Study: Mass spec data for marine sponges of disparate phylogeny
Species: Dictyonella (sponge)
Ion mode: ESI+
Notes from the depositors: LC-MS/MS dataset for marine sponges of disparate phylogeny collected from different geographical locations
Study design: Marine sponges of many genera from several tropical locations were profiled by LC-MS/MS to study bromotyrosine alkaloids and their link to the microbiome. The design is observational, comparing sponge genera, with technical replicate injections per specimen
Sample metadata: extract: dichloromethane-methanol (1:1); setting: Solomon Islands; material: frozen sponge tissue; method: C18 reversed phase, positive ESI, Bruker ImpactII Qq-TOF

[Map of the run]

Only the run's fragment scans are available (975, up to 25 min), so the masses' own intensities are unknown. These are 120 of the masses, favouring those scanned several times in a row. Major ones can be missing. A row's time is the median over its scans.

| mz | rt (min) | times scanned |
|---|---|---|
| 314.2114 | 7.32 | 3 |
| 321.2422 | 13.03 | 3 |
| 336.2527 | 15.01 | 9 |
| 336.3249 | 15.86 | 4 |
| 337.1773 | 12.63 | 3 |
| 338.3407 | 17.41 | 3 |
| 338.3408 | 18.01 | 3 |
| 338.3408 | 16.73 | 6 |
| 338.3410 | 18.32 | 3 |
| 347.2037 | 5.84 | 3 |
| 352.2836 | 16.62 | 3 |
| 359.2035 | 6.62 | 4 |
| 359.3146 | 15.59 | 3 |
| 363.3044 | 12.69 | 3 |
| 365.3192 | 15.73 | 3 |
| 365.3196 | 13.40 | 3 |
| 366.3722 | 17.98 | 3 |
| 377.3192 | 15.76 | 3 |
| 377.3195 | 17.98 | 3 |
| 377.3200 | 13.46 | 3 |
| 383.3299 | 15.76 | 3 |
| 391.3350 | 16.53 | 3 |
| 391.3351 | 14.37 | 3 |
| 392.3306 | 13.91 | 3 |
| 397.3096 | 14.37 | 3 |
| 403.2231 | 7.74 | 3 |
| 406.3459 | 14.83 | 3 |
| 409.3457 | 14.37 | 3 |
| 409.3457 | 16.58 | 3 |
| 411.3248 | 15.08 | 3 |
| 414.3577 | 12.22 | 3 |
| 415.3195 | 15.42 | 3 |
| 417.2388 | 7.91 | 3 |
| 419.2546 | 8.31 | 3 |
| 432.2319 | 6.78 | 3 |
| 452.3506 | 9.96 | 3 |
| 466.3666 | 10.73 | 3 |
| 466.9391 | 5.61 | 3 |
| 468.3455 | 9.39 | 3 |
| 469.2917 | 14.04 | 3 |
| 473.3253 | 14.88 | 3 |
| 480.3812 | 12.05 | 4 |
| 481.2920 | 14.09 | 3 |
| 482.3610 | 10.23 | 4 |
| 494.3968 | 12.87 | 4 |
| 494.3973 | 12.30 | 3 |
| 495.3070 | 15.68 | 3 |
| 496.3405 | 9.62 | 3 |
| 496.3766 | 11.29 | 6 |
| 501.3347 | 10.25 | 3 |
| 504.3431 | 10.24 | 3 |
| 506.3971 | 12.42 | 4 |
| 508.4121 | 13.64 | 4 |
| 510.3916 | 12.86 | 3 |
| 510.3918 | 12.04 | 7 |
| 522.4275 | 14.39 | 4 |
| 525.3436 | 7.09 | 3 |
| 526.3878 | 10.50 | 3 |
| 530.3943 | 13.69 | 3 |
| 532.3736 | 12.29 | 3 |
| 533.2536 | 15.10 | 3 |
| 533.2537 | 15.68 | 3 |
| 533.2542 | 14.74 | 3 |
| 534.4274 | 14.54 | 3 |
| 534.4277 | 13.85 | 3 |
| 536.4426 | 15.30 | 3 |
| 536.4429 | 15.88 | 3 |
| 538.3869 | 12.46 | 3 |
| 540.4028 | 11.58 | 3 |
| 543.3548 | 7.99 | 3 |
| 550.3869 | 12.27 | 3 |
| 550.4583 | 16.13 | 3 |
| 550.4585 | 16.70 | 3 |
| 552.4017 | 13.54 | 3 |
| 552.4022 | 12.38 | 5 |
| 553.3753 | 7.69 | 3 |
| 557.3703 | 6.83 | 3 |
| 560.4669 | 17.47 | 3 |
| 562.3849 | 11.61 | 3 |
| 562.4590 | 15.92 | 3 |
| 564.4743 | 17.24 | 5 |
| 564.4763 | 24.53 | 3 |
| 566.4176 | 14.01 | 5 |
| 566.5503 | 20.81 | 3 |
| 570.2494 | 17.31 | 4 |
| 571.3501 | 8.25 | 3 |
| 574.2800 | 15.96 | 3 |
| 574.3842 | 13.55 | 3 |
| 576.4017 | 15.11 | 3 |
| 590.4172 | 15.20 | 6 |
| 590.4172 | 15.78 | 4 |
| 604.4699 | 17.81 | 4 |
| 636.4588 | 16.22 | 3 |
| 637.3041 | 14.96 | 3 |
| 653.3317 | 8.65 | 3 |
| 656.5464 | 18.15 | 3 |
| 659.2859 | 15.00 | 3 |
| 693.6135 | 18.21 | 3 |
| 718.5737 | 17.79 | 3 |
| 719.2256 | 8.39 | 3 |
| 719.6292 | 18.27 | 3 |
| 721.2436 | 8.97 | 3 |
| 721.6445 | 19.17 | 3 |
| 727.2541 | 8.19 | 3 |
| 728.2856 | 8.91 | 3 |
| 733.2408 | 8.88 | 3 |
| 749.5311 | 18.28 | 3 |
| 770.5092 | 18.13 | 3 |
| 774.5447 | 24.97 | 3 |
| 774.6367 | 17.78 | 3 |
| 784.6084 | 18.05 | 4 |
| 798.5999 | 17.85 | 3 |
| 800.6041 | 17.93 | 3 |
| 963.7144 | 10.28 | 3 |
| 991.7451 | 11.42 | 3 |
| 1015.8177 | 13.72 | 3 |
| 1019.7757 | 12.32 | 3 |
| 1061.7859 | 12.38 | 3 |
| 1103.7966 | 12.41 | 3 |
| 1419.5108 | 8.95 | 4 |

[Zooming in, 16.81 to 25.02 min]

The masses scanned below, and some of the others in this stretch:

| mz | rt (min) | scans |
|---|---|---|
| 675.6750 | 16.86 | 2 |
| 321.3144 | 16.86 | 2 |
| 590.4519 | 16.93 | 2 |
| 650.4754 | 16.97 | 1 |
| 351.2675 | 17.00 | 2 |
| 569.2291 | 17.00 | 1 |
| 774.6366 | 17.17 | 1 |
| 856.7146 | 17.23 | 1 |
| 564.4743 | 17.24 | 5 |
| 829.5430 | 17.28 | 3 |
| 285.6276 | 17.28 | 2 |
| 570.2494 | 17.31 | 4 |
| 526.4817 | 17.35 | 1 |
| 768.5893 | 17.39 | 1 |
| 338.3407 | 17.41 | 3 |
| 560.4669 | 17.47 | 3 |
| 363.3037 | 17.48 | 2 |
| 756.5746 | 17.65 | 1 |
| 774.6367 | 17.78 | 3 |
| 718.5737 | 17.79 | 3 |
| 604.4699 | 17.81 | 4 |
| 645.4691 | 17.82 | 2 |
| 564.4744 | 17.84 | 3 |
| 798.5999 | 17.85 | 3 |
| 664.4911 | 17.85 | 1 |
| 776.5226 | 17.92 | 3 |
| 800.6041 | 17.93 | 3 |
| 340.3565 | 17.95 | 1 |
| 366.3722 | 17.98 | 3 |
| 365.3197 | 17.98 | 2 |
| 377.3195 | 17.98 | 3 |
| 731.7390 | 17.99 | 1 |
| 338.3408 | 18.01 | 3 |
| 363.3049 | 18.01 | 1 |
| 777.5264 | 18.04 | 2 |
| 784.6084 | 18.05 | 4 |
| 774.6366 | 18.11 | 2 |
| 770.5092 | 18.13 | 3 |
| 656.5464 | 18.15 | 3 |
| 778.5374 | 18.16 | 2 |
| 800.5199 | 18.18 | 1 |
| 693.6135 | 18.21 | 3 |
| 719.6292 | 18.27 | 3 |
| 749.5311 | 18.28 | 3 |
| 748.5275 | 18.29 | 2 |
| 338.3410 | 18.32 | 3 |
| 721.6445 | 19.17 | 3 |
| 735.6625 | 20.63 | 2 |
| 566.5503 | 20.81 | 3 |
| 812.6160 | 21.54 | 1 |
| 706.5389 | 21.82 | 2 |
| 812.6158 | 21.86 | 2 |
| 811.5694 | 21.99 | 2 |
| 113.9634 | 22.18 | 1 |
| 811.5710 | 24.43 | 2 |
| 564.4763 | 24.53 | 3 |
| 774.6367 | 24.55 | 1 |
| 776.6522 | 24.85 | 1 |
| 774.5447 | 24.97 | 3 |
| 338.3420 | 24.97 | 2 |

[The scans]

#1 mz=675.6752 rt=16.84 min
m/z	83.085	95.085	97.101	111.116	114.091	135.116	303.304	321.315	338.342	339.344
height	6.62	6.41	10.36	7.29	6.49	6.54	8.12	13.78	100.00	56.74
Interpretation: Composition C44H87N2O2+; not identified further. Likely class: Fatty Acyls.
Assigned peaks: 83.085: C6H11+ | 95.085: C7H11+ | 97.101: C7H13+ | 111.116: C8H15+ | 114.091: C6H12NO+ | 135.116: C10H15+ | 303.304: C22H39+ | 321.315: C22H41O+ | 338.342: C22H44NO+

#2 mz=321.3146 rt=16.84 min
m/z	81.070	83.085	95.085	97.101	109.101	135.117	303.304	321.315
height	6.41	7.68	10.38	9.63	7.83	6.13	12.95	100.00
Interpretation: Composition C22H41O+; not identified further. Likely class: Fatty Acyls.
Assigned peaks: 81.070: C6H9+ | 83.085: C6H11+ | 95.085: C7H11+ | 97.101: C7H13+ | 109.101: C8H13+ | 135.117: C10H15+ | 303.304: C22H39+ loss of H2O | 321.315: precursor

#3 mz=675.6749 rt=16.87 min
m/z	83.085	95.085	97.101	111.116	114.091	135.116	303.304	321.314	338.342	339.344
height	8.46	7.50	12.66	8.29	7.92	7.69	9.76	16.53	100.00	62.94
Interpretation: Composition C44H87N2O2+; not identified further. Likely class: Fatty Acyls.
Assigned peaks: 83.085: C6H11+ | 95.085: C7H11+ | 97.101: C7H13+ | 111.116: C8H15+ | 114.091: C6H12NO+ | 135.116: C10H15+ | 303.304: C22H39+ | 321.314: C22H41O+ | 338.342: C22H44NO+

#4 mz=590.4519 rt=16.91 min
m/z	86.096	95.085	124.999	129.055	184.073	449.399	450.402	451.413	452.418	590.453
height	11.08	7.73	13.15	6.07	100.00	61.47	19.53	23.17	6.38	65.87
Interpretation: Fragments with one fitting formula: 129.055 C6H9O3+, 95.085 C7H11+, 86.096 C5H12N+.

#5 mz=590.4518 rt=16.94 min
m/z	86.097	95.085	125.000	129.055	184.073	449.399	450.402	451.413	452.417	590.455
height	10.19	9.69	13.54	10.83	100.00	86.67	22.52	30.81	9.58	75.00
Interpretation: Fragments with one fitting formula: 129.055 C6H9O3+, 95.085 C7H11+, 86.097 C5H12N+.

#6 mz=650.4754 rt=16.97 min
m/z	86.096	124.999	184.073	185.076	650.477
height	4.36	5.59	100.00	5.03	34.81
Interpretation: phosphatidylcholine; PC 26:0; C34H68NO8P; [M+H]+. Only the total of carbons and double bonds is known.
Assigned peaks: 86.096: C5H12N+ | 124.999: C2H6O4P+ | 650.477: precursor

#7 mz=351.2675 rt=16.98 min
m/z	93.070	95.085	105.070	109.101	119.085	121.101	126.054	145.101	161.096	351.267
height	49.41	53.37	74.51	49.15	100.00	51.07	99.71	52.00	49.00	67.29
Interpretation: Tentative composition C25H35O+.
Assigned peaks: 93.070: C7H9+ | 95.085: C7H11+ | 105.070: C8H9+ | 109.101: C8H13+ | 119.085: C9H11+ | 121.101: C9H13+ | 145.101: C11H13+ | 161.096: C11H13O+ | 351.267: precursor

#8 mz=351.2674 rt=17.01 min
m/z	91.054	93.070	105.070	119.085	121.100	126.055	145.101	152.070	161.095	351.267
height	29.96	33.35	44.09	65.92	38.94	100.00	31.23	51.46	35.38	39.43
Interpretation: Tentative composition C25H35O+.
Assigned peaks: 91.054: C7H7+ | 93.070: C7H9+ | 105.070: C8H9+ | 119.085: C9H11+ | 121.100: C9H13+ | 145.101: C11H13+ | 161.095: C11H13O+ | 351.267: precursor

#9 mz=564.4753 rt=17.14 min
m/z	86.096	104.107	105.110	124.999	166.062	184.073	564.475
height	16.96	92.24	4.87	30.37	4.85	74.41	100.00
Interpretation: Fragments with one fitting formula: 104.107 C5H14NO+, 86.096 C5H12N+. Possible markers: 104.107 (choline). Candidate ion formulas, none certain: C31H67NO5P+ 0.27.

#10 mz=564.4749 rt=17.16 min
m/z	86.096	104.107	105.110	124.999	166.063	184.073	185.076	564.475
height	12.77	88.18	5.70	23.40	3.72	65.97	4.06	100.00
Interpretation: Candidate ion formulas, none certain: C31H67NO5P+ 0.89. If right, neutral C31H66NO5P, [M+H]+. If C31H67NO5P+: peaks explained: 166.063 C5H13NO3P+, 124.999 C2H6O4P+, 104.107 C5H14NO+, 86.096 C5H12N+.

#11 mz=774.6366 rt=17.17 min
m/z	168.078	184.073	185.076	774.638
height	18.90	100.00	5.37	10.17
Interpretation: [M+H]+ of PC O-36:1, C44H88NO7P (rule-based lipid annotation). Only the total of carbons and double bonds is known.
Assigned peaks: 168.078: C5H15NO3P+ | 774.638: precursor

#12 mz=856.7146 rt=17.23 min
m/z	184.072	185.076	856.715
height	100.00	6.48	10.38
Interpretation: [M+H]+ of PC O-42:2, C50H98NO7P (rule-based lipid annotation).

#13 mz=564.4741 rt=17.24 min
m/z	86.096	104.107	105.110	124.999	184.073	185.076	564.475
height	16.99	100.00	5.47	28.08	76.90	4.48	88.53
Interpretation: Formula only (level 4): C31H66NO5P, [M+H]+.
Assigned peaks: 86.096: C5H12N+ | 104.107: C5H14NO+ | 124.999: C2H6O4P+ | 564.475: precursor

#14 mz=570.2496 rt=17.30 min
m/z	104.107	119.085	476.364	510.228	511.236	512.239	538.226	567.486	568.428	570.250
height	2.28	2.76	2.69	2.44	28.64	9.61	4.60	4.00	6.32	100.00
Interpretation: Fragments with one fitting formula: 119.085 C9H11+, 104.107 C5H14NO+. Candidate ion formulas, none certain: C34H36NO7+ 0.17.

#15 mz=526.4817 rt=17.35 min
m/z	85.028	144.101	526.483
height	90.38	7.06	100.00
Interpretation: Composition C32H64NO4+; not identified further. Likely class: Fatty Acyls.
Assigned peaks: 85.028: C4H5O2+ | 144.101: C7H14NO2+ | 526.483: precursor

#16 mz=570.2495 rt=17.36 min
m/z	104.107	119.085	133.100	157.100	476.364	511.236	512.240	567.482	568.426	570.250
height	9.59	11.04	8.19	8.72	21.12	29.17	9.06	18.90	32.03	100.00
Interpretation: Fragments with one fitting formula: 157.100 C12H13+, 133.100 C10H13+, 119.085 C9H11+, 104.107 C5H14NO+. Possible markers: 104.107 (choline).

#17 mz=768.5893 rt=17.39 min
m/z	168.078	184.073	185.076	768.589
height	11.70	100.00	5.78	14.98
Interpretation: Lipid: PC O-36:4 (C44H82NO7P, [M+H]+).
Assigned peaks: 168.078: C5H15NO3P+ | 768.589: precursor

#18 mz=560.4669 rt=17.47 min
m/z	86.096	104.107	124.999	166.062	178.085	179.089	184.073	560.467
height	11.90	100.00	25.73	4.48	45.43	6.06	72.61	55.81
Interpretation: Fragments with one fitting formula: 104.107 C5H14NO+, 86.096 C5H12N+. Possible markers: 104.107 (choline).

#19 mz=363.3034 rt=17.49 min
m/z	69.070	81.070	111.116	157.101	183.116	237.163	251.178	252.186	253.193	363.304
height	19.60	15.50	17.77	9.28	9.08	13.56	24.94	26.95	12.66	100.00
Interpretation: Composition C27H39+; not identified further. Likely class: Steroids and steroid derivatives.
Assigned peaks: 69.070: C5H9+ | 81.070: C6H9+ | 111.116: C8H15+ | 157.101: C12H13+ | 183.116: C14H15+ | 237.163: C18H21+ | 251.178: C19H23+ | 252.186: C19H24+• | 253.193: C19H25+ | 363.304: precursor

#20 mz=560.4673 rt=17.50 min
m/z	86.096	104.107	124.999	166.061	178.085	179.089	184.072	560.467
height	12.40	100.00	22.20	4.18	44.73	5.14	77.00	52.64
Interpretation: Fragments with one fitting formula: 104.107 C5H14NO+, 86.096 C5H12N+. Possible markers: 104.107 (choline).

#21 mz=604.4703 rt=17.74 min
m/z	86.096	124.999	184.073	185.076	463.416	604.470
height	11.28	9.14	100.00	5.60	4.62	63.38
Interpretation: Likely formula C33H66NO6P ([M+H]+, ion C33H67NO6P+).
Assigned peaks: 86.096: C5H12N+ | 124.999: C2H6O4P+ | 463.416: C30H55O3+ | 604.470: precursor

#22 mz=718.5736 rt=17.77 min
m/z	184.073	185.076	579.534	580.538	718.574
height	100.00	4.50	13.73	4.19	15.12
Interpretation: Lipid: PC O-32:1 (C40H80NO7P, [M+H]+).
Assigned peaks: 579.534: C37H71O4+ | 718.574: precursor

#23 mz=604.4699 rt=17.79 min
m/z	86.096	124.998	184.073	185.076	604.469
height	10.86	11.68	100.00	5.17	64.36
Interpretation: Tentative composition C33H67NO6P+.
Assigned peaks: 86.096: C5H12N+ | 124.998: C2H6O4P+ | 604.469: precursor

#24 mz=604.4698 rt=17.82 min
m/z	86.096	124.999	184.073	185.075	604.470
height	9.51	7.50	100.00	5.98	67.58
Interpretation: Likely formula C33H66NO6P ([M+H]+, ion C33H67NO6P+).
Assigned peaks: 86.096: C5H12N+ | 124.999: C2H6O4P+ | 604.470: precursor

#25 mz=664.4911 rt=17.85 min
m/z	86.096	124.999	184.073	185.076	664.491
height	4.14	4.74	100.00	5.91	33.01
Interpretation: phosphatidylcholine; PC 27:0; C35H70NO8P; [M+H]+.
Assigned peaks: 86.096: C5H12N+ | 124.999: C2H6O4P+ | 664.491: precursor

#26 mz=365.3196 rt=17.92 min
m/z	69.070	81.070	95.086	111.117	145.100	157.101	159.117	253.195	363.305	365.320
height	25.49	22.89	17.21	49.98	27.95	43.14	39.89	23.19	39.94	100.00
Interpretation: Composition C27H41+; not identified further. Likely class: Steroids and steroid derivatives.
Assigned peaks: 69.070: C5H9+ | 81.070: C6H9+ | 95.086: C7H11+ | 111.117: C8H15+ | 145.100: C11H13+ | 157.101: C12H13+ | 159.117: C12H15+ | 253.195: C19H25+ | 365.320: precursor

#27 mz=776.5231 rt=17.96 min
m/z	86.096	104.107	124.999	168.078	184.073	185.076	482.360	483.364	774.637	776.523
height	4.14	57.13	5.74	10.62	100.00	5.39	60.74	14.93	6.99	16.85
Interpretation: phosphatidylcholine; PC 36:7; C44H74NO8P; [M+H]+. Only the total of carbons and double bonds is known.
Assigned peaks: 86.096: C5H12N+ | 104.107: C5H14NO+ | 124.999: C2H6O4P+ | 168.078: C5H15NO3P+ | 776.523: precursor

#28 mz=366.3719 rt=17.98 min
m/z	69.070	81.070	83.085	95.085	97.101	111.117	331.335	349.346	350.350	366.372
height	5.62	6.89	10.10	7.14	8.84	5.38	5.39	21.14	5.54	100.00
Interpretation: Composition C24H48NO+; not identified further. Likely class: Fatty Acyls.
Assigned peaks: 69.070: C5H9+ | 81.070: C6H9+ | 83.085: C6H11+ | 95.085: C7H11+ | 97.101: C7H13+ | 111.117: C8H15+ | 331.335: C24H43+ loss of H2O + NH3 | 349.346: C24H45O+ loss of NH3 | 366.372: precursor

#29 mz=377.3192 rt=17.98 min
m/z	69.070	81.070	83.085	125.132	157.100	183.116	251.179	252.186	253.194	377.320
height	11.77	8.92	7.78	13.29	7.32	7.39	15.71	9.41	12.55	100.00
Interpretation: Composition C28H41+; not identified further. Likely class: Steroids and steroid derivatives.
Assigned peaks: 69.070: C5H9+ | 81.070: C6H9+ | 83.085: C6H11+ | 125.132: C9H17+ | 157.100: C12H13+ | 183.116: C14H15+ | 251.179: C19H23+ | 252.186: C19H24+• | 253.194: C19H25+ | 377.320: precursor

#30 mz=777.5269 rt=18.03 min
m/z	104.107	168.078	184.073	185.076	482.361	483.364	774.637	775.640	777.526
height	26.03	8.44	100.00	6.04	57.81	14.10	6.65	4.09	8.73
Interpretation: A weak lead: PC 36:7, C44H74NO8P, [M+H]+. What was isolated is the M+1 isotope of that ion.

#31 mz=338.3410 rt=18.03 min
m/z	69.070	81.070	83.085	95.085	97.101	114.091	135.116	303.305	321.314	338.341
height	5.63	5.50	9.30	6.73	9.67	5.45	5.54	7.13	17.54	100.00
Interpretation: [M+H]+ of FA 22:1 amide, C22H43NO.
Assigned peaks: 69.070: C5H9+ | 81.070: C6H9+ | 83.085: C6H11+ | 95.085: C7H11+ | 97.101: C7H13+ | 114.091: C6H12NO+ | 135.116: C10H15+ | 303.305: C22H39+ loss of H2O + NH3 | 321.314: C22H41O+ loss of NH3 | 338.341: precursor

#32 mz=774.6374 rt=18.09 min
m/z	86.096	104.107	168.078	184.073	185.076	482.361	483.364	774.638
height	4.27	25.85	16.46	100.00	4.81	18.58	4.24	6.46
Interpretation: Lipid: PC O-36:1 (C44H88NO7P, [M+H]+).
Assigned peaks: 86.096: C5H12N+ | 104.107: C5H14NO+ | 168.078: C5H15NO3P+ | 482.361: C24H53NO6P+ | 774.638: precursor

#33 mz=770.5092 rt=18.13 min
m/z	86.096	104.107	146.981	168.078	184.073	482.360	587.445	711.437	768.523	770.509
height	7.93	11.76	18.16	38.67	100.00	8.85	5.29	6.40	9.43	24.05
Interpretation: Fragments with one fitting formula: 104.107 C5H14NO+, 86.096 C5H12N+.

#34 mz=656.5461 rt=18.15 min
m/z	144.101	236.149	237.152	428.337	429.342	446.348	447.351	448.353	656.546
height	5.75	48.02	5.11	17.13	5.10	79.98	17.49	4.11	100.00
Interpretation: Fragments are those of a DGTS or DGTA betaine lipid. Mass fits DGTS 28:0, C38H73NO7, as [M+H]+. Sum composition; the individual chains are not resolved.
Assigned peaks: 144.101: C7H14NO2+ | 236.149: C10H22NO5+ | 428.337: C24H46NO5+ | 446.348: C24H48NO6+ | 656.546: precursor

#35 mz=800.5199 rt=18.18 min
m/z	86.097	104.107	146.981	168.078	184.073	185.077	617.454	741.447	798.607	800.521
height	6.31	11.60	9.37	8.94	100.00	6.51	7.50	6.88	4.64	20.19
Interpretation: Composition C44H76NNaO8P+; not identified further. Likely class: Glycerophospholipids.
Assigned peaks: 86.097: C5H12N+ | 104.107: C5H14NO+ | 146.981: C2H5NaO4P+ | 741.447: C41H67NaO8P+ loss of C3H9N | 800.521: precursor

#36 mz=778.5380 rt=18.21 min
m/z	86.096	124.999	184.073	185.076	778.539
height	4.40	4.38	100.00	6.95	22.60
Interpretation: Fragments are those of a phosphatidylcholine. Mass fits PC 36:6, C44H76NO8P, as [M+H]+.
Assigned peaks: 86.096: C5H12N+ | 124.999: C2H6O4P+ | 778.539: precursor

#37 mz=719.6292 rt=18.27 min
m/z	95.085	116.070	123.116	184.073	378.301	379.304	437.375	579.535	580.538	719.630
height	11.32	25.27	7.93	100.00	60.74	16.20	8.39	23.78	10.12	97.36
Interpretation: Fragments with one fitting formula: 123.116 C9H15+, 116.070 C5H10NO2+, 95.085 C7H11+.

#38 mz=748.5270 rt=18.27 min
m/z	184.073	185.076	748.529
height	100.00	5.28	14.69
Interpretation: Tentative composition C43H75NO7P+. Likely class: Glycerophospholipids.

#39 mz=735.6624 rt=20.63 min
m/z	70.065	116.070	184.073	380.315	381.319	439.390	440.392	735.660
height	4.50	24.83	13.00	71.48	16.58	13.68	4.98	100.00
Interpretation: Fragments with one fitting formula: 116.070 C5H10NO2+, 70.065 C4H8N+.

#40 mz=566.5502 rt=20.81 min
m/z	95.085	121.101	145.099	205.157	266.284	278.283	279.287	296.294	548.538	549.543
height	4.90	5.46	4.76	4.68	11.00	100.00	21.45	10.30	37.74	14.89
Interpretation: Likely formula C36H71NO3 ([M+H]+, ion C36H72NO3+). Likely class: Sphingolipids.
Assigned peaks: 95.085: C7H11+ | 121.101: C9H13+ | 205.157: C14H21O+ | 266.284: C18H36N+ | 278.283: C19H36N+ | 296.294: C19H38NO+ | 548.538: C36H70NO2+ loss of H2O

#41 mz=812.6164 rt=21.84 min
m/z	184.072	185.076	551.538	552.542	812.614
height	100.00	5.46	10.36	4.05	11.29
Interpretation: Level 3: PC 38:3 | C46H86NO8P | [M+H]+.
Assigned peaks: 551.538: C36H71O3+ | 812.614: precursor

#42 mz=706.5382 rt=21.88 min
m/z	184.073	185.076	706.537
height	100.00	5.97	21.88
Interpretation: Lipid: PC 30:0 (C38H76NO8P, [M+H]+). Sum composition; the individual chains are not resolved.

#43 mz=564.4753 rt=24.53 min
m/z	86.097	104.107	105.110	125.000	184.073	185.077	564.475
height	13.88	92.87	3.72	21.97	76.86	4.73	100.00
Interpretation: Fragments with one fitting formula: 104.107 C5H14NO+, 86.097 C5H12N+. Possible markers: 104.107 (choline). Candidate ion formulas, none certain: C31H67NO5P+ 0.19.

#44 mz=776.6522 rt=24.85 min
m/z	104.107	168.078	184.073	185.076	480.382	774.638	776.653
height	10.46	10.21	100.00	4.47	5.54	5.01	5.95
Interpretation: Level 3: PC O-36:0 | C44H90NO7P | [M+H]+.
Assigned peaks: 104.107: C5H14NO+ | 168.078: C5H15NO3P+ | 480.382: C25H55NO5P+ | 776.653: precursor

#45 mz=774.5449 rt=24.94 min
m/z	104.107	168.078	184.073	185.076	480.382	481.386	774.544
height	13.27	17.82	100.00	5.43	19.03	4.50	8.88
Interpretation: Tentative composition C43H78NNaO7P+. This ion alone may not settle the call.
Assigned peaks: 104.107: C5H14NO+ | 774.544: precursor

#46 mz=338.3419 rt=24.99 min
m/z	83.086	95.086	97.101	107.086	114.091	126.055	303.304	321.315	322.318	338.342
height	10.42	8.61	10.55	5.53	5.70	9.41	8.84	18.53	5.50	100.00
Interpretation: Likely formula C22H43NO ([M+H]+, ion C22H44NO+). Likely class: Fatty Acyls.
Assigned peaks: 83.086: C6H11+ | 95.086: C7H11+ | 97.101: C7H13+ | 107.086: C8H11+ | 114.091: C6H12NO+ | 303.304: C22H39+ loss of H2O + NH3 | 321.315: C22H41O+ loss of NH3 | 338.342: precursor

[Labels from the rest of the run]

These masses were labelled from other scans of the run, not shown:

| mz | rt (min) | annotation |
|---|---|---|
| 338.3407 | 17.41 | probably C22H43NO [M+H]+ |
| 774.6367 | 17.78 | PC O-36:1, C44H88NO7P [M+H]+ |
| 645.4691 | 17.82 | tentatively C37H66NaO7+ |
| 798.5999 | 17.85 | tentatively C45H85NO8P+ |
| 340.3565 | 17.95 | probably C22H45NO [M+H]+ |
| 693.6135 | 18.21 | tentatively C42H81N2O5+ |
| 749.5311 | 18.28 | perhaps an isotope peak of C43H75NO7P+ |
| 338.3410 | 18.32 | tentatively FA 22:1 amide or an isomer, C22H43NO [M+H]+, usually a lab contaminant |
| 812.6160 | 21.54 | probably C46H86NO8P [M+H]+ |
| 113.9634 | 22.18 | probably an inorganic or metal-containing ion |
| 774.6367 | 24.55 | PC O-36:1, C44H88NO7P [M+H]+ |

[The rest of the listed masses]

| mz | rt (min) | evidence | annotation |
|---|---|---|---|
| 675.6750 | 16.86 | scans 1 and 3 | C44H87N2O2+ |
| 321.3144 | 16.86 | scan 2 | C22H41O+ |
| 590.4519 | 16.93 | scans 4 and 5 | unassigned |
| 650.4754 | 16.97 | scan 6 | PC 26:0, C34H68NO8P [M+H]+ |
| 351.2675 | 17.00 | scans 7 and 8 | tentatively C25H35O+ |
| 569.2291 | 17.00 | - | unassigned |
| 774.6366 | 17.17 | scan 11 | PC O-36:1, C44H88NO7P [M+H]+ |
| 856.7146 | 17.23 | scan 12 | PC O-42:2, C50H98NO7P [M+H]+ |
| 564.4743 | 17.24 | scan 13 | probably C31H66NO5P [M+H]+ |
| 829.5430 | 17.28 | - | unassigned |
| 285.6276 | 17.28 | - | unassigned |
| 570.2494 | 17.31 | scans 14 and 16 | unassigned |
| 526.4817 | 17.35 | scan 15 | C32H64NO4+ |
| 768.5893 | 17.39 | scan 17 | PC O-36:4, C44H82NO7P [M+H]+ |
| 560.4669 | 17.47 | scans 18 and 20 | unassigned |
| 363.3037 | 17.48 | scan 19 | C27H39+ |
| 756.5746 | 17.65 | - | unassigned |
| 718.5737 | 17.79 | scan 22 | PC O-32:1, C40H80NO7P [M+H]+ |
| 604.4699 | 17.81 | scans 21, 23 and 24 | probably C33H66NO6P [M+H]+ |
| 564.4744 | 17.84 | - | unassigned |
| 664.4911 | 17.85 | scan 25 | PC 27:0, C35H70NO8P [M+H]+ |
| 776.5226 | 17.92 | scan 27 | PC 36:7, C44H74NO8P [M+H]+ |
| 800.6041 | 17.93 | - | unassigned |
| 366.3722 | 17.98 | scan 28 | C24H48NO+ |
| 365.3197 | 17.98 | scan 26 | C27H41+ |
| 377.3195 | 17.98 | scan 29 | C28H41+ |
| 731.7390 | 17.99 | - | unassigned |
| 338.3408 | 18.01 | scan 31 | FA 22:1 amide, C22H43NO [M+H]+, usually a lab contaminant |
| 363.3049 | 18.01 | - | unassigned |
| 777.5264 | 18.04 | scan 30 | perhaps an isotope peak of C44H75NO8P+ |
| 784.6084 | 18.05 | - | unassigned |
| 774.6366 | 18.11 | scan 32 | PC O-36:1, C44H88NO7P [M+H]+ |
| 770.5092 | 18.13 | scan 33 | unassigned |
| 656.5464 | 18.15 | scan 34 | DGTS 28:0, C38H73NO7 [M+H]+ |
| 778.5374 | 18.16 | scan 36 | PC 36:6, C44H76NO8P [M+H]+ |
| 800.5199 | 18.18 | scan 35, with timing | probably [M+Na]+ of the molecule that gives 778.5374 (PC 36:6) |
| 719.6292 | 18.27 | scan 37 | unassigned |
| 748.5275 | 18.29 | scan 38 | tentatively C43H75NO7P+ |
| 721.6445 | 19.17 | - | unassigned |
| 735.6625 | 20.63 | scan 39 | unassigned |
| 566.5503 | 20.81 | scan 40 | probably C36H71NO3 [M+H]+ |
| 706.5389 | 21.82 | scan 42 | PC 30:0, C38H76NO8P [M+H]+ |
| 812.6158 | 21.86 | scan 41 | PC 38:3, C46H86NO8P [M+H]+ |
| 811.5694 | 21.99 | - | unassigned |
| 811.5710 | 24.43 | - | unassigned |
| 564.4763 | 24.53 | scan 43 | unassigned |
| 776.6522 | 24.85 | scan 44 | PC O-36:0, C44H90NO7P [M+H]+ |
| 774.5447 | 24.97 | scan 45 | tentatively C43H78NNaO7P+ |
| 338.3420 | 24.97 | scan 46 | probably C22H43NO [M+H]+ |

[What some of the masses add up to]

- At 18.16 min, 2 masses probably come from one molecule, PC 36:6 (C44H76NO8P): 778.5374 [M+H]+ and 800.5199 [M+Na]+.